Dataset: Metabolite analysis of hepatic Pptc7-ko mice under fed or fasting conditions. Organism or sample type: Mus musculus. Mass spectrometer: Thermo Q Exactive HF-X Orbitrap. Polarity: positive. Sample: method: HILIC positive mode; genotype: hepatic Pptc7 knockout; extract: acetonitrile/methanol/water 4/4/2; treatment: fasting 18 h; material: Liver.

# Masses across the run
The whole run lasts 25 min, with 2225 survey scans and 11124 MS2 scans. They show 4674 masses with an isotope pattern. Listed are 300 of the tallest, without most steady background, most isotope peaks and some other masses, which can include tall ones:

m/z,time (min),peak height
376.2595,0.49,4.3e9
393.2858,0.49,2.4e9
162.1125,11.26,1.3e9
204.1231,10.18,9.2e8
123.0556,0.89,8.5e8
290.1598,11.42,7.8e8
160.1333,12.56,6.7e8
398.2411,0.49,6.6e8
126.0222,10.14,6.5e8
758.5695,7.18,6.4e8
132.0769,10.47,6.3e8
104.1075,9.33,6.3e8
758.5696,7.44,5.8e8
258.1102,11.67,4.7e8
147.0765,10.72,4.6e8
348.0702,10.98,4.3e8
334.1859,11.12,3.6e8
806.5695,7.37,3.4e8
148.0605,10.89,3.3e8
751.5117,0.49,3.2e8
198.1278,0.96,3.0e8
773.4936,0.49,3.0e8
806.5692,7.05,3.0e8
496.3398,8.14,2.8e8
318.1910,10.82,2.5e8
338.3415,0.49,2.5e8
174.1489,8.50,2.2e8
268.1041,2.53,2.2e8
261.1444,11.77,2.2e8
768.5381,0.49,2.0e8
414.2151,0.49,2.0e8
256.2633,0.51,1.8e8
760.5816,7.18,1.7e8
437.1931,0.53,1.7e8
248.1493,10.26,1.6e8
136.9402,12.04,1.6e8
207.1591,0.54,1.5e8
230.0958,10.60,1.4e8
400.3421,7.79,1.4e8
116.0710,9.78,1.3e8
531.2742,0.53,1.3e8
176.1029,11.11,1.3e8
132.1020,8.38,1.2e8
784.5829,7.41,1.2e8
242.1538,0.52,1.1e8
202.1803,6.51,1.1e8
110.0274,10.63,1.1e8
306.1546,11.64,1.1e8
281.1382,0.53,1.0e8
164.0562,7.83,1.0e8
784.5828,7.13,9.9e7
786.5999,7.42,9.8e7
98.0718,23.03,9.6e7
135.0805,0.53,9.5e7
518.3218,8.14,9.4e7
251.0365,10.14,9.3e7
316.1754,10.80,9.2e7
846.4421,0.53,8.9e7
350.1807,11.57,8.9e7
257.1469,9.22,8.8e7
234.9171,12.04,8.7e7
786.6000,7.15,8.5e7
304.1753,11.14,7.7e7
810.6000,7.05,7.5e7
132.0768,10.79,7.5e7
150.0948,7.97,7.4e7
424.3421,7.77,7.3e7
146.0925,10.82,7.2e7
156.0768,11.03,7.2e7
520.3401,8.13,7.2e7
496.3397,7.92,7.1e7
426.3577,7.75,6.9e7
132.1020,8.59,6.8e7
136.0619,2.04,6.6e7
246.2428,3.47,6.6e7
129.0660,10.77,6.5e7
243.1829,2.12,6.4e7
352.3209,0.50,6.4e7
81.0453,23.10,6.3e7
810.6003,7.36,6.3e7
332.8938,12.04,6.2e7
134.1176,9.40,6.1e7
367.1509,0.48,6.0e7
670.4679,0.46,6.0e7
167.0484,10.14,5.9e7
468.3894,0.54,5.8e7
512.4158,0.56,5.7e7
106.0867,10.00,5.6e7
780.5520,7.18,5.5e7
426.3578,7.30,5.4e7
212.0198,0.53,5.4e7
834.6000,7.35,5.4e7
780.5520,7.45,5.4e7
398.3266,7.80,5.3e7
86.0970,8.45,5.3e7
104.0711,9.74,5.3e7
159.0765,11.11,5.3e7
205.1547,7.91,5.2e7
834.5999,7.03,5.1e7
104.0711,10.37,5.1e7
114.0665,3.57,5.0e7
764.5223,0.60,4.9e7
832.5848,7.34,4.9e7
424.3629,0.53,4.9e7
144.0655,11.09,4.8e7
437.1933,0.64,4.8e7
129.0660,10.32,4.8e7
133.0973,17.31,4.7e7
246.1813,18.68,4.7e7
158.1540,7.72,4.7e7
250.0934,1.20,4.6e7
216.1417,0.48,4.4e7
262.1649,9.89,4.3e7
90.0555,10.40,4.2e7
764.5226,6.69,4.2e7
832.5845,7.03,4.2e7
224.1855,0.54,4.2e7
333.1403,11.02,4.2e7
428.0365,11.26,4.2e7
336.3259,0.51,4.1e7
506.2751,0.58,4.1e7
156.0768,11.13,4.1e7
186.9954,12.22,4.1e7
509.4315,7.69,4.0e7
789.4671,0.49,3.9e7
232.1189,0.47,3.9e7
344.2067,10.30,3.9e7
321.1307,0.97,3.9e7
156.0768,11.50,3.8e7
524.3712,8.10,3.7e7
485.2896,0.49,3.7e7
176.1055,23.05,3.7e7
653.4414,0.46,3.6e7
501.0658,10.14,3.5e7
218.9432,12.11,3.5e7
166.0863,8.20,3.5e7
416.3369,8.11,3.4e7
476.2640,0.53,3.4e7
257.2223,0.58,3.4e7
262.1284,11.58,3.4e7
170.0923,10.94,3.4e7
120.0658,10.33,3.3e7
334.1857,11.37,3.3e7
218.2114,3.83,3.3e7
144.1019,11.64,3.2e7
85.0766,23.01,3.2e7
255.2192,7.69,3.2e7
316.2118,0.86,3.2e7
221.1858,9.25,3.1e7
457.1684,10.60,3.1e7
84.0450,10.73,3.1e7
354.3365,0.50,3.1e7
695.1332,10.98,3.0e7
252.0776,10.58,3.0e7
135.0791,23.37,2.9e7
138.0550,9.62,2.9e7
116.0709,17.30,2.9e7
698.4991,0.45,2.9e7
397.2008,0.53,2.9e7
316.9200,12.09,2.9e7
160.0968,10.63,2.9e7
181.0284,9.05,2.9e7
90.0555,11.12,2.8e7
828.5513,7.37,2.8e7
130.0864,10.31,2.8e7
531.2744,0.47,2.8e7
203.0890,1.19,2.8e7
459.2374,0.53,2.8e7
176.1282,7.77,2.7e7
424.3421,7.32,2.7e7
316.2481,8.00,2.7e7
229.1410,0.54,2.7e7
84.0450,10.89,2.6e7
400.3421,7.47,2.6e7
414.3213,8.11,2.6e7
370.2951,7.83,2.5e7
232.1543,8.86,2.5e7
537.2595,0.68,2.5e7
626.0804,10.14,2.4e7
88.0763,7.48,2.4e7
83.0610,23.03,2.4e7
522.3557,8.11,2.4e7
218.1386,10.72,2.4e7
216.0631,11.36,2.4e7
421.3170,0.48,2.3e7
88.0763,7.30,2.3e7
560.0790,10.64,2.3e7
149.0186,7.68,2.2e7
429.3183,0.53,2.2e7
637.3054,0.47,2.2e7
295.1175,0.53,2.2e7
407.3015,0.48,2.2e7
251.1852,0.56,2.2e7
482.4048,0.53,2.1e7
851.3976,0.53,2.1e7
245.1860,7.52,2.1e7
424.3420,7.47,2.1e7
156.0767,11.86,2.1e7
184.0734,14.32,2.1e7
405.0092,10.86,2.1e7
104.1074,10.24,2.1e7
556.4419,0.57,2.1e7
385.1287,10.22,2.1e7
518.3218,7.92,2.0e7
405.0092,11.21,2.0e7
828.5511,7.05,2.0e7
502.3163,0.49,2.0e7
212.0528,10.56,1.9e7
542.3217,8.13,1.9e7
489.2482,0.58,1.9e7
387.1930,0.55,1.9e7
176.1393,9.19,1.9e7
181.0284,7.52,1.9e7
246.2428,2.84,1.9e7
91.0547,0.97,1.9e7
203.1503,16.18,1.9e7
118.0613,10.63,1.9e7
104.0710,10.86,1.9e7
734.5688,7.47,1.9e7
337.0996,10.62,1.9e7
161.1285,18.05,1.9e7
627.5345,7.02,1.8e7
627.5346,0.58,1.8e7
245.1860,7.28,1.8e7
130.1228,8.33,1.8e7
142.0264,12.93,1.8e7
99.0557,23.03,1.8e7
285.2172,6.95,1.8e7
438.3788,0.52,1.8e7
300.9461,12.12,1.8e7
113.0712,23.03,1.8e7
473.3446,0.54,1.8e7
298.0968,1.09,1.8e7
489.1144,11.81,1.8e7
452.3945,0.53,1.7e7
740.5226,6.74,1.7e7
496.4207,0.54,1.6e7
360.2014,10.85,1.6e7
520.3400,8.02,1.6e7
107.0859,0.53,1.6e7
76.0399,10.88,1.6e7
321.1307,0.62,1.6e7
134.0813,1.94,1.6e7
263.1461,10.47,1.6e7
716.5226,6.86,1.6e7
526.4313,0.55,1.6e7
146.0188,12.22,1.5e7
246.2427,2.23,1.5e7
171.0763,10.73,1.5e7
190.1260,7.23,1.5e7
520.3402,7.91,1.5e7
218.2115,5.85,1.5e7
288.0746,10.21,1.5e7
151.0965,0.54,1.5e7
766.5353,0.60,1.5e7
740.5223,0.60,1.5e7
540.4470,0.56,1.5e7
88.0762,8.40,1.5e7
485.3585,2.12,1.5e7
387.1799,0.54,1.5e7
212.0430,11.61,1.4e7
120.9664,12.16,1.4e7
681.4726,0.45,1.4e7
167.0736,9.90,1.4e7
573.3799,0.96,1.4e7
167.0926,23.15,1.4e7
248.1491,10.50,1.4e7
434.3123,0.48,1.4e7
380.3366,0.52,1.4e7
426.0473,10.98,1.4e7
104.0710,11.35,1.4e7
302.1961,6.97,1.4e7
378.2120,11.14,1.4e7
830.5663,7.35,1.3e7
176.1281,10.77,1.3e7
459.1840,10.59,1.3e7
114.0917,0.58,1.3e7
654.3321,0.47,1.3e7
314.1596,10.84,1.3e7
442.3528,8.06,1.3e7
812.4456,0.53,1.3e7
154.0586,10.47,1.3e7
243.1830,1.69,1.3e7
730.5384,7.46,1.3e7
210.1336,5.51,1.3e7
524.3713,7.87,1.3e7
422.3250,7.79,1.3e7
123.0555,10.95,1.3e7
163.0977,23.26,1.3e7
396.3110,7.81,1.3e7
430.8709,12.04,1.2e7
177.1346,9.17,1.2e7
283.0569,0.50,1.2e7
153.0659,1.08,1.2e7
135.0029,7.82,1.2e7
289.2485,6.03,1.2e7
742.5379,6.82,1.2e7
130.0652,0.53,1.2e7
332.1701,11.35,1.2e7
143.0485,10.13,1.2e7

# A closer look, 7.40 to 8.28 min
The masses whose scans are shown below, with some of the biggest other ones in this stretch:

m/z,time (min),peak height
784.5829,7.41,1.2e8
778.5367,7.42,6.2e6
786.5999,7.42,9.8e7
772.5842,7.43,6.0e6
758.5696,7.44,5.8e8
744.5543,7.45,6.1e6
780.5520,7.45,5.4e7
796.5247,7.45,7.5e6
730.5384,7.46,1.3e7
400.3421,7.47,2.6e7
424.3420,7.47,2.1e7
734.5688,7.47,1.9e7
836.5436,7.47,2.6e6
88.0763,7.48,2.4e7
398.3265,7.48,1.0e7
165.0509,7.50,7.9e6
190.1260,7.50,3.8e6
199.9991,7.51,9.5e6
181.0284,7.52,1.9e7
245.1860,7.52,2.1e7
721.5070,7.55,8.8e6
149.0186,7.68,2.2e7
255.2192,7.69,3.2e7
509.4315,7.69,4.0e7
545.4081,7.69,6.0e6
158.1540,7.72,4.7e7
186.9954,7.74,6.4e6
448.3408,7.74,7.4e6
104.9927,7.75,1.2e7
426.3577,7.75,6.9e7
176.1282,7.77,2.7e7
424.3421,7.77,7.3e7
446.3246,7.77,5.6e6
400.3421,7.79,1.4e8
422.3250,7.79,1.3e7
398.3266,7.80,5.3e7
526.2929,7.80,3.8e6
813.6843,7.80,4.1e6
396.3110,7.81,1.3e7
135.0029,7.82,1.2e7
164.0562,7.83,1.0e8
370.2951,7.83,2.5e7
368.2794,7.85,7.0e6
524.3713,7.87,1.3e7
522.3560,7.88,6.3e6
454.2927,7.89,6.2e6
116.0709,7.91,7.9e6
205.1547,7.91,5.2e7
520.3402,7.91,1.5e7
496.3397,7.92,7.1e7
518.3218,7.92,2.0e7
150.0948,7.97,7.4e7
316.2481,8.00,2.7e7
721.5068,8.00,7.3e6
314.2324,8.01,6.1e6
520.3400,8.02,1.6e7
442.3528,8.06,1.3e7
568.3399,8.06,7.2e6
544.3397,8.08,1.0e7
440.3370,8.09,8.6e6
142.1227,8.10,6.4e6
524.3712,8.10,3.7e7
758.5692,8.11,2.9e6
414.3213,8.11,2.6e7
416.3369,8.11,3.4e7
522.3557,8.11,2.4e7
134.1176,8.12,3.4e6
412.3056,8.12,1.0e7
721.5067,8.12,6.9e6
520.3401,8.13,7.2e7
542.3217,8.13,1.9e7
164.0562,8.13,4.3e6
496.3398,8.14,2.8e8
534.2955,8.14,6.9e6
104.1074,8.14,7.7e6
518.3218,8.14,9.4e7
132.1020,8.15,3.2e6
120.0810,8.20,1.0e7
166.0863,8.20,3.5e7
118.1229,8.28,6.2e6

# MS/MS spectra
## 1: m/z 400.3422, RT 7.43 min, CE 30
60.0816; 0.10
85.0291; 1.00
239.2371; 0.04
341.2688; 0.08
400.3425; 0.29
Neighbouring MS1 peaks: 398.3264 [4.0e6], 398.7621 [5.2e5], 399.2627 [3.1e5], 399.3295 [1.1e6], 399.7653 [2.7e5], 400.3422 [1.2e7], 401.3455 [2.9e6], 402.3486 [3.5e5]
Ion formula C23H46NO4+; adduct and structure open. Likely class: Fatty Acyls.
Peak formulas, by exact mass: m/z 60.0816 C3H10N+ | m/z 85.0291 C4H5O2+ | m/z 400.3425 C23H46NO4+ precursor

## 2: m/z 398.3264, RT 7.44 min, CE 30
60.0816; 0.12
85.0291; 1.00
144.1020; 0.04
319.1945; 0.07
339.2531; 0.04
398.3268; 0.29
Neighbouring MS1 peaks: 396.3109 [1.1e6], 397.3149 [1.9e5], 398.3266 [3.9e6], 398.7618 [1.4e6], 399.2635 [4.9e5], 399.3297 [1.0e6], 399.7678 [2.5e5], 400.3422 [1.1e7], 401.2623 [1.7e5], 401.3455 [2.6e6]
CAR 16:1, C23H43NO4, [M+H]+; acylcarnitine by its class-specific fragments. The chain is known only by its carbons and double bonds.
Peak formulas, by exact mass: m/z 60.0816 C3H10N+ | m/z 85.0291 C4H5O2+ | m/z 398.3268 C23H44NO4+ precursor

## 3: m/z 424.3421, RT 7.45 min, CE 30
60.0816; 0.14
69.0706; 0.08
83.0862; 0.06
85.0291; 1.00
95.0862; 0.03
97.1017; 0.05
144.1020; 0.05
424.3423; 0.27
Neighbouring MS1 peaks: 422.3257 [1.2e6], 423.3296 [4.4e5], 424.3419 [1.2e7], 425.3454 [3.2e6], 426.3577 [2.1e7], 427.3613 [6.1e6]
Ion formula C25H46NO4+; adduct and structure open. Likely class: Fatty Acyls.
Peak formulas, by exact mass: m/z 60.0816 C3H10N+ | m/z 69.0706 C5H9+ | m/z 83.0862 C6H11+ | m/z 85.0291 C4H5O2+ | m/z 97.1017 C7H13+ | m/z 144.1020 C7H14NO2+ | m/z 424.3423 C25H46NO4+ precursor

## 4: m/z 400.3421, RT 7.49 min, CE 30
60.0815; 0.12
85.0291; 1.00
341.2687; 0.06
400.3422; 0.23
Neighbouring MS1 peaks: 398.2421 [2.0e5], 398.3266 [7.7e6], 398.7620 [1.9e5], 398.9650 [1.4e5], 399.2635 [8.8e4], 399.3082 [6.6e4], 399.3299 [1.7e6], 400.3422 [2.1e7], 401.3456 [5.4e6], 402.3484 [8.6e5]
Ion formula C23H46NO4+; adduct and structure open.
Peak formulas, by exact mass: m/z 60.0815 C3H10N+ | m/z 85.0291 C4H5O2+ | m/z 400.3422 C23H46NO4+ precursor

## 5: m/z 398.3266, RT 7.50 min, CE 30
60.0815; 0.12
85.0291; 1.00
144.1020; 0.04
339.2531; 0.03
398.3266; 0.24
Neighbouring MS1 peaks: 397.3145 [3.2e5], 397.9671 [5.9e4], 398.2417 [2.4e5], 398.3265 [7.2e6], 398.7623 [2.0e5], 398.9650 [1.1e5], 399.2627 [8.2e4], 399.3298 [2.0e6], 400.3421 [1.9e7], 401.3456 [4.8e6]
Ion formula C23H44NO4+; adduct and structure open.
Peak formulas, by exact mass: m/z 60.0815 C3H10N+ | m/z 85.0291 C4H5O2+ | m/z 144.1020 C7H14NO2+ | m/z 398.3266 C23H44NO4+ precursor

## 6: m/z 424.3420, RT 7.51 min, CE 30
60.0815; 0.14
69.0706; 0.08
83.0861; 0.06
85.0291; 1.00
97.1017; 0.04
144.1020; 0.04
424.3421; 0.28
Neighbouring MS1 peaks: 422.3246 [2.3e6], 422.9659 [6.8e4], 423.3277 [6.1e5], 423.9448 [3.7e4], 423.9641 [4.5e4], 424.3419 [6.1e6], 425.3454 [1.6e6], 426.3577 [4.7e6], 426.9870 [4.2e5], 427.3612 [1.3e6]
Ion formula C25H46NO4+; adduct and structure open. Likely class: Fatty Acyls.
Peak formulas, by exact mass: m/z 60.0815 C3H10N+ | m/z 69.0706 C5H9+ | m/z 83.0861 C6H11+ | m/z 85.0291 C4H5O2+ | m/z 97.1017 C7H13+ | m/z 144.1020 C7H14NO2+ | m/z 424.3421 C25H46NO4+ precursor

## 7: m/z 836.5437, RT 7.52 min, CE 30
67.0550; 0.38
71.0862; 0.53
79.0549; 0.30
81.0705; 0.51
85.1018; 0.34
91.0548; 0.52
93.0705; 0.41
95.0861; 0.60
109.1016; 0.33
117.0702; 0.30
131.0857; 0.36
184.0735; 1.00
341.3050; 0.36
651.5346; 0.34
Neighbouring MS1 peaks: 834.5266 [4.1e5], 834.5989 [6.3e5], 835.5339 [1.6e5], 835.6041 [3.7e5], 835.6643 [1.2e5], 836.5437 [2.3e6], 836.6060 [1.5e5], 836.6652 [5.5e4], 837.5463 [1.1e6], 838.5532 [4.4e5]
C46H79NO10P+; most likely C46H78NO10P as [M+H]+. No structure assigned. Likely class: Glycerophospholipids.
Peak formulas, by exact mass: m/z 67.0550 C5H7+ | m/z 71.0862 C5H11+ | m/z 79.0549 C6H7+ | m/z 81.0705 C6H9+ | m/z 85.1018 C6H13+ | m/z 91.0548 C7H7+ | m/z 93.0705 C7H9+ | m/z 95.0861 C7H11+ | m/z 109.1016 C8H13+ | m/z 117.0702 C9H9+ | m/z 131.0857 C10H11+ | m/z 184.0735 C5H15NO4P+

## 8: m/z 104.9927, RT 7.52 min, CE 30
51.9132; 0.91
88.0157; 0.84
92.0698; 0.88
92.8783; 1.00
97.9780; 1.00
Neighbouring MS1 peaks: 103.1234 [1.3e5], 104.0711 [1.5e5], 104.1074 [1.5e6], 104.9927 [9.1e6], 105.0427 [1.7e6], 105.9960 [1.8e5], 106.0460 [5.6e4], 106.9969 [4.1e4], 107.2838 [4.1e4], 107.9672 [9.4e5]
Likely inorganic or metal-containing ion.

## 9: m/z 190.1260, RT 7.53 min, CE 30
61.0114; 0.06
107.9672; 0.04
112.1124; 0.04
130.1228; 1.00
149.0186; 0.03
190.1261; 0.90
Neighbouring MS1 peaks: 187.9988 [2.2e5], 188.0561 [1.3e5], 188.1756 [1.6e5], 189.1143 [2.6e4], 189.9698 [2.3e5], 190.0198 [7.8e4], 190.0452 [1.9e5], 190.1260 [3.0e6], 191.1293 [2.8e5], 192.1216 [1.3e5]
C9H20NOS+; most likely C9H19NOS as [M+H]+. No structure assigned.
Peak formulas, by exact mass: m/z 61.0114 C2H5S+ (C7H15NO lost) | m/z 130.1228 C7H16NO+ (C2H4S lost) | m/z 190.1261 C9H20NOS+ precursor
Chance of each structure for C9H19NOS [M+H]+: 5% N-(2-sulfanylethyl)heptanamide, CCCCCCC(=O)NCCS | 5% CC(=O)CCCCCNCCS (in silico) | 90% none of these

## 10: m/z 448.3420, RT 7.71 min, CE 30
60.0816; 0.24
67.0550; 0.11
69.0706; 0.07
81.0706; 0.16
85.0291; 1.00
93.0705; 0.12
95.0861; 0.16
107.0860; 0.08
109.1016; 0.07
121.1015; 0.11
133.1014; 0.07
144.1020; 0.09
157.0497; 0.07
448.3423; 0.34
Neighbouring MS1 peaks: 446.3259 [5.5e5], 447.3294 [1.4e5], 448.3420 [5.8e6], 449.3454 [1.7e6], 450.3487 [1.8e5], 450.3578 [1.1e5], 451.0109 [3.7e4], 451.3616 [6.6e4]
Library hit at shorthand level: CAR 20:4 | C27H45NO4 | [M+H]+. The chain is known only by its carbons and double bonds.
Peak formulas, by exact mass: m/z 60.0816 C3H10N+ | m/z 67.0550 C5H7+ | m/z 69.0706 C5H9+ | m/z 81.0706 C6H9+ | m/z 85.0291 C4H5O2+ | m/z 93.0705 C7H9+ | m/z 95.0861 C7H11+ | m/z 107.0860 C8H11+ | m/z 109.1016 C8H13+ | m/z 121.1015 C9H13+ | m/z 133.1014 C10H13+ | m/z 144.1020 C7H14NO2+ | m/z 157.0497 C7H9O4+ | m/z 448.3423 C27H46NO4+ precursor

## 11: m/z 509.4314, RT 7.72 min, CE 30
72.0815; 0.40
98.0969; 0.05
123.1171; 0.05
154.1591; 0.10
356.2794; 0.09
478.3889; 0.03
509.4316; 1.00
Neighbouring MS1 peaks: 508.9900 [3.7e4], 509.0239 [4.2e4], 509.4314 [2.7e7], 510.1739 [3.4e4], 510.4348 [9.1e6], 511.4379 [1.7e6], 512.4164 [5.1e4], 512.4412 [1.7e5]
Putatively Bis(1,2,2,6,6-pentamethyl-4-piperidyl) sebacate (C30H56N2O4, [M+H]+): C1C(OC(=O)CCCCCCCCC(=O)OC2CC(C)(C)N(C)C(C)(C)C2)CC(C)(C)N(C)C1(C)C.
Peak formulas, by exact mass: m/z 72.0815 C4H10N+ | m/z 98.0969 C6H12N+ | m/z 123.1171 C9H15+ | m/z 154.1591 C10H20N+ | m/z 509.4316 C30H57N2O4+ precursor

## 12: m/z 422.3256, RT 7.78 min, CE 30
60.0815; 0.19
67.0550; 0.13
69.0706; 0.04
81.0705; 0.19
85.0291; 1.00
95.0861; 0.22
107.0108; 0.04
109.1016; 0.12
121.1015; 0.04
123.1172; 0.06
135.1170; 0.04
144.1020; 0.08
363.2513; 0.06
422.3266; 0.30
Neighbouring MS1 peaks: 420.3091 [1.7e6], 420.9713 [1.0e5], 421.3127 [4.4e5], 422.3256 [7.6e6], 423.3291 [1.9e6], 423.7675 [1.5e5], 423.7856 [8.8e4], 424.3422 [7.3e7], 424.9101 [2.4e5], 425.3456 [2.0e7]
C23H45NNaO4+; most likely C23H45NO4 as [M+Na]+. No structure assigned. This ion alone may not settle the call.
Peak formulas, by exact mass: m/z 60.0815 C3H10N+ | m/z 67.0550 C5H7+ | m/z 81.0705 C6H9+ | m/z 85.0291 C4H5O2+ | m/z 95.0861 C7H11+ | m/z 109.1016 C8H13+ | m/z 121.1015 C9H13+ | m/z 123.1172 C9H15+ | m/z 144.1020 C7H14NO2+ | m/z 363.2513 C20H36NaO4+ (C3H9N lost) | m/z 422.3266 C23H45NNaO4+ precursor

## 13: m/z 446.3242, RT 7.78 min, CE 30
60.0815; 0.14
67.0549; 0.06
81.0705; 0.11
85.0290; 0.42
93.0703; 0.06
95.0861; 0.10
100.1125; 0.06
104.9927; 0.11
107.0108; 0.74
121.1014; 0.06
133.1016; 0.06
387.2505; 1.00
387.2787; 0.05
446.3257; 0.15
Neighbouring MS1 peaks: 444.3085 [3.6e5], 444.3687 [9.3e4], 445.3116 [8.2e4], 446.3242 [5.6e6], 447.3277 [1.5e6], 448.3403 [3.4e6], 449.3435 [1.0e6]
Ion formula C25H45NNaO4+; adduct and structure open.
Peak formulas, by exact mass: m/z 60.0815 C3H10N+ | m/z 67.0549 C5H7+ | m/z 81.0705 C6H9+ | m/z 85.0290 C4H5O2+ | m/z 93.0703 C7H9+ | m/z 95.0861 C7H11+ | m/z 100.1125 C6H14N+ | m/z 107.0108 C4H4NaO2+ | m/z 121.1014 C9H13+ | m/z 133.1016 C10H13+ | m/z 446.3257 C25H45NNaO4+ precursor

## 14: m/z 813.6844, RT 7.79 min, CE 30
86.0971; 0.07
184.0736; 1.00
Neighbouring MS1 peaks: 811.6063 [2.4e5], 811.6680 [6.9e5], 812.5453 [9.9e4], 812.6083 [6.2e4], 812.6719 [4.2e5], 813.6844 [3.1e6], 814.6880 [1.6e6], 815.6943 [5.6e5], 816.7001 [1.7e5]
Fragments are those of a sphingomyelin. Mass fits SM 42:2;O2, C47H93N2O6P, as [M+H]+.
Peak formulas, by exact mass: m/z 86.0971 C5H12N+ | m/z 184.0736 C5H15NO4P+

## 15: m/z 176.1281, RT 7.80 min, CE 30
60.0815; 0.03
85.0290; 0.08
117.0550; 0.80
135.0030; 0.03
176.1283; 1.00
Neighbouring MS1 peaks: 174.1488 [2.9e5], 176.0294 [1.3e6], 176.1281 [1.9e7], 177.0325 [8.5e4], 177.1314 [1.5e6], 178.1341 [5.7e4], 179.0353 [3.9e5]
Ion formula C8H18NO3+; adduct and structure open. Likely class: Organonitrogen compounds.
Peak formulas, by exact mass: m/z 60.0815 C3H10N+ (C5H8O3 lost) | m/z 85.0290 C4H5O2+ | m/z 117.0550 C5H9O3+ (C3H9N lost) | m/z 176.1283 C8H18NO3+ precursor

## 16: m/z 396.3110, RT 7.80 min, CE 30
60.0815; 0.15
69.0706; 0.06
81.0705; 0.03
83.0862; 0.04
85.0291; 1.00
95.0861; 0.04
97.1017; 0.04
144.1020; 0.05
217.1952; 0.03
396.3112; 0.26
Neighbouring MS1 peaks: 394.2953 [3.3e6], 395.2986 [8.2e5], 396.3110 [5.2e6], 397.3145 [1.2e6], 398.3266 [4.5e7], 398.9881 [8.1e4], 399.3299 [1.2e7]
Ion formula C23H42NO4+; adduct and structure open.
Peak formulas, by exact mass: m/z 60.0815 C3H10N+ | m/z 69.0706 C5H9+ | m/z 85.0291 C4H5O2+ | m/z 144.1020 C7H14NO2+ | m/z 396.3112 C23H42NO4+ precursor

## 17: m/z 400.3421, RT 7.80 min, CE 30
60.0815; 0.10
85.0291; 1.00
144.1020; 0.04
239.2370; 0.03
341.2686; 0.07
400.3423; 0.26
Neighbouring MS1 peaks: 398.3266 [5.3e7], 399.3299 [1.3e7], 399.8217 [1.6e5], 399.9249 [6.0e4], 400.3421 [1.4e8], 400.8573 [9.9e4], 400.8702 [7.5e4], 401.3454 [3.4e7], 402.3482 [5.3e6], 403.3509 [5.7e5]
Comes out with scan 12, and the two masses fit one molecule, C23H45NO4, as [M+Na]+ there and [M+H]+ here. So this ion is probably C23H46NO4+.
Peak formulas, by exact mass: m/z 60.0815 C3H10N+ | m/z 85.0291 C4H5O2+ | m/z 400.3423 C23H46NO4+ precursor

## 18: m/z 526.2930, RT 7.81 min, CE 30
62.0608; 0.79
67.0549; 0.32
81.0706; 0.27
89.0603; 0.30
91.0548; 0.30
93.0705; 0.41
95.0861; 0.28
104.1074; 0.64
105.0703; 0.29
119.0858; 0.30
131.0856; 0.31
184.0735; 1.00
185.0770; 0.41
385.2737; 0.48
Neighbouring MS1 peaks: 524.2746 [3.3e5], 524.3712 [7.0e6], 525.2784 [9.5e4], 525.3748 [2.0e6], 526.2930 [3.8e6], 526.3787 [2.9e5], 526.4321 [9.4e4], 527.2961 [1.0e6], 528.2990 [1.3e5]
Ion formula C27H45NO7P+; adduct and structure open.
Peak formulas, by exact mass: m/z 62.0608 C2H8NO+ | m/z 67.0549 C5H7+ | m/z 81.0706 C6H9+ | m/z 91.0548 C7H7+ | m/z 93.0705 C7H9+ | m/z 95.0861 C7H11+ | m/z 104.1074 C5H14NO+ | m/z 105.0703 C8H9+ | m/z 119.0858 C9H11+ | m/z 131.0856 C10H11+ | m/z 184.0735 C5H15NO4P+

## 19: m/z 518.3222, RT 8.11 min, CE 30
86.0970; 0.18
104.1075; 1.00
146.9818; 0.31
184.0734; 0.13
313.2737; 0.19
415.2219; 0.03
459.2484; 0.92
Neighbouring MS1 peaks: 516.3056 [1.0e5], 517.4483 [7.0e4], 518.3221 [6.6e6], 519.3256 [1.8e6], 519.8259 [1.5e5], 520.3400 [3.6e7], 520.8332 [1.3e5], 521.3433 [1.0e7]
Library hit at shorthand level: LPC 16:0 | C24H50NO7P | [M+Na]+. The spectrum gives chain length, not branching or attachment site.
Peak formulas, by exact mass: m/z 86.0970 C5H12N+ | m/z 104.1075 C5H14NO+ | m/z 146.9818 C2H5NaO4P+

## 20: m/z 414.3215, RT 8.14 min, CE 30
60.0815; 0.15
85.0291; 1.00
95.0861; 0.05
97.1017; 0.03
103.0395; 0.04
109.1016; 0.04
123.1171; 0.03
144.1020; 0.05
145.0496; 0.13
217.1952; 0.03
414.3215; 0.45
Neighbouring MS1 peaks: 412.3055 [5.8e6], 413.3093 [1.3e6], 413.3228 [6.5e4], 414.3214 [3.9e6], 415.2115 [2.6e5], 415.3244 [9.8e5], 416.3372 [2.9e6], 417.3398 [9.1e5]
Lipid: CAR 16:1;O (C23H43NO5, [M+H]+).
Peak formulas, by exact mass: m/z 60.0815 C3H10N+ | m/z 85.0291 C4H5O2+ | m/z 95.0861 C7H11+ | m/z 144.1020 C7H14NO2+ | m/z 145.0496 C6H9O4+ | m/z 414.3215 C23H44NO5+ precursor

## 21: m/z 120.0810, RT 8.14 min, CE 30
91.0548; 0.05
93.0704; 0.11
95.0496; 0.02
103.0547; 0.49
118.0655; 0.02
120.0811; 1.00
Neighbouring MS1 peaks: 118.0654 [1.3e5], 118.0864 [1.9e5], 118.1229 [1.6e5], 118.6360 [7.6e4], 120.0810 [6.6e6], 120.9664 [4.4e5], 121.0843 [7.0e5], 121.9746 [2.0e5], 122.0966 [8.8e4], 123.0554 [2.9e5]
Ion formula C8H10N+; adduct and structure open. Possibly formed in the source.
Peak formulas, by exact mass: m/z 91.0548 C7H7+ (CH3N lost) | m/z 93.0704 C7H9+ (HCN lost) | m/z 103.0547 C8H7+ (NH3 lost) | m/z 120.0811 C8H10N+ precursor

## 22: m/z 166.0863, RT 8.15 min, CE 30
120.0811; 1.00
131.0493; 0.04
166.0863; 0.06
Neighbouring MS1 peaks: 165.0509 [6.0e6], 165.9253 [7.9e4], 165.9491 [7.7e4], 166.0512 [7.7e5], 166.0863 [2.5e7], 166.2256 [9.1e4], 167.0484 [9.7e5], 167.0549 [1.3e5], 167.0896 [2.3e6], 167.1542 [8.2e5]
[M+H]+, C9H11NO2, c1ccccc1CC(N)C(=O)O, Phenylalanine [level 2].
Peak formulas, by exact mass: m/z 120.0811 C8H10N+ (CH2O2 lost) | m/z 131.0493 C9H7O+ (H2O + NH3 lost) | m/z 166.0863 C9H12NO2+ precursor

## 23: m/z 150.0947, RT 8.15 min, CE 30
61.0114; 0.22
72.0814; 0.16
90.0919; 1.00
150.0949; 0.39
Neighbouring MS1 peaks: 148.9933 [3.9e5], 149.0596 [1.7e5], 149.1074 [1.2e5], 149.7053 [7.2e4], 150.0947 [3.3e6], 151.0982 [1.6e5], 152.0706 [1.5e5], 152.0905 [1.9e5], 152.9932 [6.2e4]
C6H16NOS+; most likely C6H15NOS as [M+H]+. No structure assigned.
Peak formulas, by exact mass: m/z 61.0114 C2H5S+ (C4H11NO lost) | m/z 72.0814 C4H10N+ (C2H6OS lost) | m/z 90.0919 C4H12NO+ (C2H4S lost) | m/z 150.0949 C6H16NOS+ precursor
Chance of each structure for C6H15NOS [M+H]+: 10% 2-[ethyl(2-sulfanylethyl)amino]ethanol, CCN(CCO)CCS | 4% 3-(2-sulfanylethylamino)butan-2-ol, CC(O)C(C)NCCS | 86% none of these

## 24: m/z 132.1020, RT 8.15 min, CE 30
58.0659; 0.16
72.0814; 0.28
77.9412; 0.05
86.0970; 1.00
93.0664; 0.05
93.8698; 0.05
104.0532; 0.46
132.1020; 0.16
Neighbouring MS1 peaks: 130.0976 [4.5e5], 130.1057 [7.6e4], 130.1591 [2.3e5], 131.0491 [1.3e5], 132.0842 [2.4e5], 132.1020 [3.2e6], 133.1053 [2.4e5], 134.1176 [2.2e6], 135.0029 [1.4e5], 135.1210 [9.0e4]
C6H14NO2+; most likely C6H13NO2 as [M+H]+. No structure assigned.
Peak formulas, by exact mass: m/z 58.0659 C3H8N+ (C3H6O2 lost) | m/z 72.0814 C4H10N+ (C2H4O2 lost) | m/z 86.0970 C5H12N+ (CH2O2 lost) | m/z 132.1020 C6H14NO2+ precursor
Chance of each structure for C6H13NO2 [M+H]+: 32% Leucine, CC(C)CC(N)C(=O)O | 15% Isoleucine, CCC(C)C(N)C(=O)O | 53% none of these

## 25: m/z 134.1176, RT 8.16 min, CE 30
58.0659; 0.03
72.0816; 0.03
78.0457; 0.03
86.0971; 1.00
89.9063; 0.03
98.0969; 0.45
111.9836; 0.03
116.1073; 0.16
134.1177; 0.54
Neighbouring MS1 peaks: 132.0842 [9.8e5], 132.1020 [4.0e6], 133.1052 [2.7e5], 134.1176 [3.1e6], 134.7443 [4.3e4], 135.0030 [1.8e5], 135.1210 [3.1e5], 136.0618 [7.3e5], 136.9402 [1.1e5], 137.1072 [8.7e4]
C6H16NO2+; most likely C6H15NO2 as [M+H]+. No structure assigned. Likely class: Organonitrogen compounds.
Peak formulas, by exact mass: m/z 86.0971 C5H12N+ (CH4O2 lost) | m/z 98.0969 C6H12N+ (2 H2O lost) | m/z 116.1073 C6H14NO+ (H2O lost) | m/z 134.1177 C6H16NO2+ precursor
Chance of each structure for C6H15NO2 [M+H]+: 9% Diisopropanolamine, CC(O)CNCC(C)O | 3% 2-(propylamino)propane-1,1-diol, CCCNC(C)C(O)O | 88% none of these

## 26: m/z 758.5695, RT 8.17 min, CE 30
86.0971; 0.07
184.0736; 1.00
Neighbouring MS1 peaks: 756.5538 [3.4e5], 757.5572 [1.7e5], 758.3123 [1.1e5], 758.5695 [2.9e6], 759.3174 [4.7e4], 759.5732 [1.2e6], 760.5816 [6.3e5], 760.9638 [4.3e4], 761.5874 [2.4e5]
Lipid PC 34:2 (C42H80NO8P, [M+H]+); chains and positions are not fixed.
Peak formulas, by exact mass: m/z 86.0971 C5H12N+ | m/z 184.0736 C5H15NO4P+

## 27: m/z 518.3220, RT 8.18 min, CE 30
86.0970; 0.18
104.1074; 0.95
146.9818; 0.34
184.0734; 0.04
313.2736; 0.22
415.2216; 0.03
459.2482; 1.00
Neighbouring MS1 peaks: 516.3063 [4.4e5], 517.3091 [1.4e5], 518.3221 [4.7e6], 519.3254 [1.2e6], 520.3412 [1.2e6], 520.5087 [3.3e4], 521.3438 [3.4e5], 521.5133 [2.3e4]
LPC 16:0, C24H50NO7P, [M+Na]+ (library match).
Peak formulas, by exact mass: m/z 86.0970 C5H12N+ | m/z 104.1074 C5H14NO+ | m/z 146.9818 C2H5NaO4P+

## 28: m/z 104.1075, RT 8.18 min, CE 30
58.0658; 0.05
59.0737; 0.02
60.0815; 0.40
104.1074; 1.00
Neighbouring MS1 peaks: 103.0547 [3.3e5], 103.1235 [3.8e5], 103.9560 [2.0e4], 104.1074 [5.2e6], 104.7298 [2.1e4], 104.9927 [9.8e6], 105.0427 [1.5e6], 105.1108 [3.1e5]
Best structure, with high confidence: Choline, C[N+](C)(C)CCO (C5H14NO, [M]+).
Peak formulas, by exact mass: m/z 58.0658 C3H8N+ dimethyliminium | m/z 60.0815 C3H10N+ protonated trimethylamine | m/z 104.1074 C5H14NO+ precursor
Chance of each structure for C5H14NO [M]+: 93% Choline, C[N+](C)(C)CCO | 7% none of these

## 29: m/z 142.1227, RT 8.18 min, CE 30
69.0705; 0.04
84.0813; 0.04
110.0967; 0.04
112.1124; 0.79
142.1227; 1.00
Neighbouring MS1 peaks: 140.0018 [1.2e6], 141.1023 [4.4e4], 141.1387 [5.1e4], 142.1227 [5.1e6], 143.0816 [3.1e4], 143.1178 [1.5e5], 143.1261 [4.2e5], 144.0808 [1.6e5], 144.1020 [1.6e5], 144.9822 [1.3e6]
Ion formula C8H16NO+; adduct and structure open.
Peak formulas, by exact mass: m/z 69.0705 C5H9+ (C3H7NO lost) | m/z 84.0813 C5H10N+ (C3H6O lost) | m/z 110.0967 C7H12N+ (CH4O lost) | m/z 112.1124 C7H14N+ (CH2O lost) | m/z 142.1227 C8H16NO+ precursor

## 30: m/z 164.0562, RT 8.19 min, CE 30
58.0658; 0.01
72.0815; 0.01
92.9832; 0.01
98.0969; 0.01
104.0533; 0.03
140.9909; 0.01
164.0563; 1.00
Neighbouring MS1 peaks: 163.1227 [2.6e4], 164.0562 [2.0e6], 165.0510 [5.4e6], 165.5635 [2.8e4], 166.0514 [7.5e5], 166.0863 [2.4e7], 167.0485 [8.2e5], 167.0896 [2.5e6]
Ion C6H14NS2+; neutral C6H13NS2, RDBE 1; structure open.
Peak formulas, by exact mass: m/z 58.0658 C3H8N+ (C3H6S2 lost) | m/z 72.0815 C4H10N+ (C2H4S2 lost) | m/z 92.9832 C2H5S2+ (C4H9N lost) | m/z 98.0969 C6H12N+ (H2S2 lost) | m/z 104.0533 C4H10NS+ (C2H4S lost) | m/z 164.0563 C6H14NS2+ precursor

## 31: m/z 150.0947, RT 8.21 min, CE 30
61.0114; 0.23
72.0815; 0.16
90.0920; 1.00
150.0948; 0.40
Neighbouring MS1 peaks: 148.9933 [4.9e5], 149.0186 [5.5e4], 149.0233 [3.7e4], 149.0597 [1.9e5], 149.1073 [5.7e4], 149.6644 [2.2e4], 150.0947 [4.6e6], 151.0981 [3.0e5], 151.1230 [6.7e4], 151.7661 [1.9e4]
C6H16NOS+; most likely C6H15NOS as [M+H]+. No structure assigned.
Peak formulas, by exact mass: m/z 61.0114 C2H5S+ (C4H11NO lost) | m/z 72.0815 C4H10N+ (C2H6OS lost) | m/z 90.0920 C4H12NO+ (C2H4S lost) | m/z 150.0948 C6H16NOS+ precursor
Chance of each structure for C6H15NOS [M+H]+: 10% 2-[ethyl(2-sulfanylethyl)amino]ethanol, CCN(CCO)CCS | 4% 3-(2-sulfanylethylamino)butan-2-ol, CC(O)C(C)NCCS | 86% none of these

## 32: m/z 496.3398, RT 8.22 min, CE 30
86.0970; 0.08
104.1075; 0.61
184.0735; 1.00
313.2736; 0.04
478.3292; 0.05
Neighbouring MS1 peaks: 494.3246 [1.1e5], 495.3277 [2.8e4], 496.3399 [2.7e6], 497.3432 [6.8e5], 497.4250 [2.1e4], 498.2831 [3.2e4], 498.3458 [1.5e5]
Elutes with scan 19, and the two masses fit one molecule, C24H50NO7P, as [M+Na]+ there and [M+H]+ here. Fragments are those of a lysophosphatidylcholine. Mass fits LPC 16:0, C24H50NO7P, as [M+H]+.
Peak formulas, by exact mass: m/z 86.0970 C5H12N+ | m/z 104.1075 C5H14NO+ | m/z 184.0735 C5H15NO4P+

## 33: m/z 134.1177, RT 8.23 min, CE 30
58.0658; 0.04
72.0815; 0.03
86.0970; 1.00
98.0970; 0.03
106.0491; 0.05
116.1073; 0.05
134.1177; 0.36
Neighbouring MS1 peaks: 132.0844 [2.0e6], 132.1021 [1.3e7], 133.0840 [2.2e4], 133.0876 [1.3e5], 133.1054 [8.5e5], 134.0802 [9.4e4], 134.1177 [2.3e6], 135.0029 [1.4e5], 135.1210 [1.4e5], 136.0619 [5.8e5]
Ion formula C6H16NO2+; adduct and structure open. Likely class: Organonitrogen compounds.
Peak formulas, by exact mass: m/z 86.0970 C5H12N+ (CH4O2 lost) | m/z 116.1073 C6H14NO+ (H2O lost) | m/z 134.1177 C6H16NO2+ precursor

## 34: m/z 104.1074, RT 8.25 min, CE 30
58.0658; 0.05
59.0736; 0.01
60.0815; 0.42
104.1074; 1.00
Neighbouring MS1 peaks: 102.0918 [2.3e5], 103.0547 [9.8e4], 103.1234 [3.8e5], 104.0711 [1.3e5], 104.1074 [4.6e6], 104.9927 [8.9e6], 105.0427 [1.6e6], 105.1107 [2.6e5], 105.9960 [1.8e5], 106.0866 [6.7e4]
Best structure, with high confidence: Choline, C[N+](C)(C)CCO (C5H14NO, [M]+). Likely class: Organonitrogen compounds.
Peak formulas, by exact mass: m/z 58.0658 C3H8N+ dimethyliminium | m/z 60.0815 C3H10N+ protonated trimethylamine | m/z 104.1074 C5H14NO+ precursor
Chance of each structure for C5H14NO [M]+: 93% Choline, C[N+](C)(C)CCO | 7% none of these

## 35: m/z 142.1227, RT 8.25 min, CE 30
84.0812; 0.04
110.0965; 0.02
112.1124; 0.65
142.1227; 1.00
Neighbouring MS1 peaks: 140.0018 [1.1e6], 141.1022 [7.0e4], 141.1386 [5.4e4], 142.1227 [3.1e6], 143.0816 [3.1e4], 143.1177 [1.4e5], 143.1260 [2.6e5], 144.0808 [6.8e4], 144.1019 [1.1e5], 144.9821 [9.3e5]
Ion formula C8H16NO+; adduct and structure open.
Peak formulas, by exact mass: m/z 84.0812 C5H10N+ (C3H6O lost) | m/z 112.1124 C7H14N+ (CH2O lost) | m/z 142.1227 C8H16NO+ precursor

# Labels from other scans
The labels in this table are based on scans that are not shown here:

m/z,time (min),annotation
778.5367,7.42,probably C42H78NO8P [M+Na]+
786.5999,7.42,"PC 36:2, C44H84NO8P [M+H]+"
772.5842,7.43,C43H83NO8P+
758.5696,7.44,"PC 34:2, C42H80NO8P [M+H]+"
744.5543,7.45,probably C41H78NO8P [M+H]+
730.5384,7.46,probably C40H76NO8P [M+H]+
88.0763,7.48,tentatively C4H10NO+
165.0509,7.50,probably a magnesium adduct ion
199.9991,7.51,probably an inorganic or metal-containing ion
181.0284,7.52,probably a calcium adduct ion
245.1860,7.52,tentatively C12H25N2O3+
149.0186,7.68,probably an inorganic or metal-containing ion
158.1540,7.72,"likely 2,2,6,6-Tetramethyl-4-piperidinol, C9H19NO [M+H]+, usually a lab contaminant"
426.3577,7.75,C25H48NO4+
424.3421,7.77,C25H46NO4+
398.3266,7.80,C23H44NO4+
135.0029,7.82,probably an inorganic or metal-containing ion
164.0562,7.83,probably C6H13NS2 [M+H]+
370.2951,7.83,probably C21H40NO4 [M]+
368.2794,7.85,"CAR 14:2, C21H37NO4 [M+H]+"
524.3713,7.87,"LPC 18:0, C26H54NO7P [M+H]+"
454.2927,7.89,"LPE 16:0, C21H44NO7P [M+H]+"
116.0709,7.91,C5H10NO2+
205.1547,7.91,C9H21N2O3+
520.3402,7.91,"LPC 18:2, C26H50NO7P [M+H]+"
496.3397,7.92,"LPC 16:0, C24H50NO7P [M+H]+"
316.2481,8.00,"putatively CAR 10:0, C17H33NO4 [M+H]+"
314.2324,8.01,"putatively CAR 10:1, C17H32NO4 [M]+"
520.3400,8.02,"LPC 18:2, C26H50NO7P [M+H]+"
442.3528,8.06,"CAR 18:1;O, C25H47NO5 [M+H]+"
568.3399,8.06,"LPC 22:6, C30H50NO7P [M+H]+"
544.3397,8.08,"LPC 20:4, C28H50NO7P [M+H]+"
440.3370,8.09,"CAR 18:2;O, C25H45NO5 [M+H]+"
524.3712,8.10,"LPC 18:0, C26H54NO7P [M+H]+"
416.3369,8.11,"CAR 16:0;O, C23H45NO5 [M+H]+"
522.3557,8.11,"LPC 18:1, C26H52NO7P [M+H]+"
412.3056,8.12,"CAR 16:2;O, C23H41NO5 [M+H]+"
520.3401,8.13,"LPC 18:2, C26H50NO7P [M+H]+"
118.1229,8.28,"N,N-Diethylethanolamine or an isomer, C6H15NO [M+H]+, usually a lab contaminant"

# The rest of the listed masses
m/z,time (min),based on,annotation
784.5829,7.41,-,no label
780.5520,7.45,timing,probably [M+Na]+ of the molecule that gives 758.5696 (PC 34:2)
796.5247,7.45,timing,probably [M+K]+ of the molecule that gives 758.5696 (PC 34:2)
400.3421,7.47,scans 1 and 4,C23H46NO4+
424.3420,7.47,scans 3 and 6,C25H46NO4+
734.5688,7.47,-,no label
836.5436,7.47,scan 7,probably C46H78NO10P [M+H]+
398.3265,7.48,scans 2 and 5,"CAR 16:1, C23H43NO4 [M+H]+"
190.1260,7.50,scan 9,probably C9H19NOS [M+H]+
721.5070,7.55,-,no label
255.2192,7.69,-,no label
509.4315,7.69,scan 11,"putatively Bis(1,2,2,6,6-pentamethyl-4-piperidyl) sebacate, C30H56N2O4 [M+H]+, usually a lab contaminant"
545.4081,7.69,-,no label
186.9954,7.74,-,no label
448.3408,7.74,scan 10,"putatively CAR 20:4, C27H45NO4 [M+H]+"
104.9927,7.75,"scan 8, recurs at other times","probably an inorganic or metal-containing ion (perhaps background, or a peak's tail)"
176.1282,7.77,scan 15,C8H18NO3+
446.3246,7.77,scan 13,C25H45NNaO4+
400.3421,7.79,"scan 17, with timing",probably [M+H]+ of the molecule that gives 422.3250 (C23H45NO4)
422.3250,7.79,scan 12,probably C23H45NO4 [M+Na]+
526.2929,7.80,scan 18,C27H45NO7P+
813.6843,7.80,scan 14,"SM 42:2;O2, C47H93N2O6P [M+H]+"
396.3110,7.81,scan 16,C23H42NO4+
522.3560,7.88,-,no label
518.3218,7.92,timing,probably [M+Na]+ of the molecule that gives 496.3397 (LPC 16:0)
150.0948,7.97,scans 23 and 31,probably C6H15NOS [M+H]+
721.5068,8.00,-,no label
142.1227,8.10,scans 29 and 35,C8H16NO+
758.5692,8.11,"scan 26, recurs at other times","PC 34:2, C42H80NO8P [M+H]+ (perhaps background, or a peak's tail)"
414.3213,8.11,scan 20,"CAR 16:1;O, C23H43NO5 [M+H]+"
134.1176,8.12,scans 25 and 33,probably C6H15NO2 [M+H]+
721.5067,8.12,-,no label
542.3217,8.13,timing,probably [M+Na]+ of the molecule that gives 520.3401 (LPC 18:2)
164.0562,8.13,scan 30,C6H14NS2+
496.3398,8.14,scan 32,"LPC 16:0, C24H50NO7P [M+H]+"
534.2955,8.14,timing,probably [M+K]+ of the molecule that gives 496.3398 (LPC 16:0)
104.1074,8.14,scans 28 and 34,"Choline, C5H14NO [M]+"
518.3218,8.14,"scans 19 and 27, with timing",probably [M+Na]+ of the molecule that gives 496.3398 (LPC 16:0)
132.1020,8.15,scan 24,probably C6H13NO2 [M+H]+
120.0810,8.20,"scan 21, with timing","C8H10N+, probably an in-source fragment of the molecule that gives 166.0863 (putatively Phenylalanine)"
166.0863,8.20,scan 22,"putatively Phenylalanine, C9H11NO2 [M+H]+"

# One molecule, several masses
- At 7.44 min, 3 masses probably come from one molecule, PC 34:2 (C42H80NO8P): 758.5696 [M+H]+, 780.5520 [M+Na]+ and 796.5247 [M+K]+.
- At 7.79 min, 2 masses probably come from one molecule, C23H45NO4: 422.3250 [M+Na]+ and 400.3421 [M+H]+.
- At 7.92 min, 2 masses probably come from one molecule, LPC 16:0 (C24H50NO7P): 496.3397 [M+H]+ and 518.3218 [M+Na]+.
- At 8.13 min, 2 masses probably come from one molecule, LPC 18:2 (C26H50NO7P): 520.3401 [M+H]+ and 542.3217 [M+Na]+.
- At 8.14 min, 3 masses probably come from one molecule, LPC 16:0 (C24H50NO7P): 496.3398 [M+H]+, 518.3218 [M+Na]+ and 534.2955 [M+K]+.
- At 8.20 min, 2 masses probably come from one molecule, putatively Phenylalanine (C9H11NO2): 166.0863 [M+H]+ and 120.0810 fragment.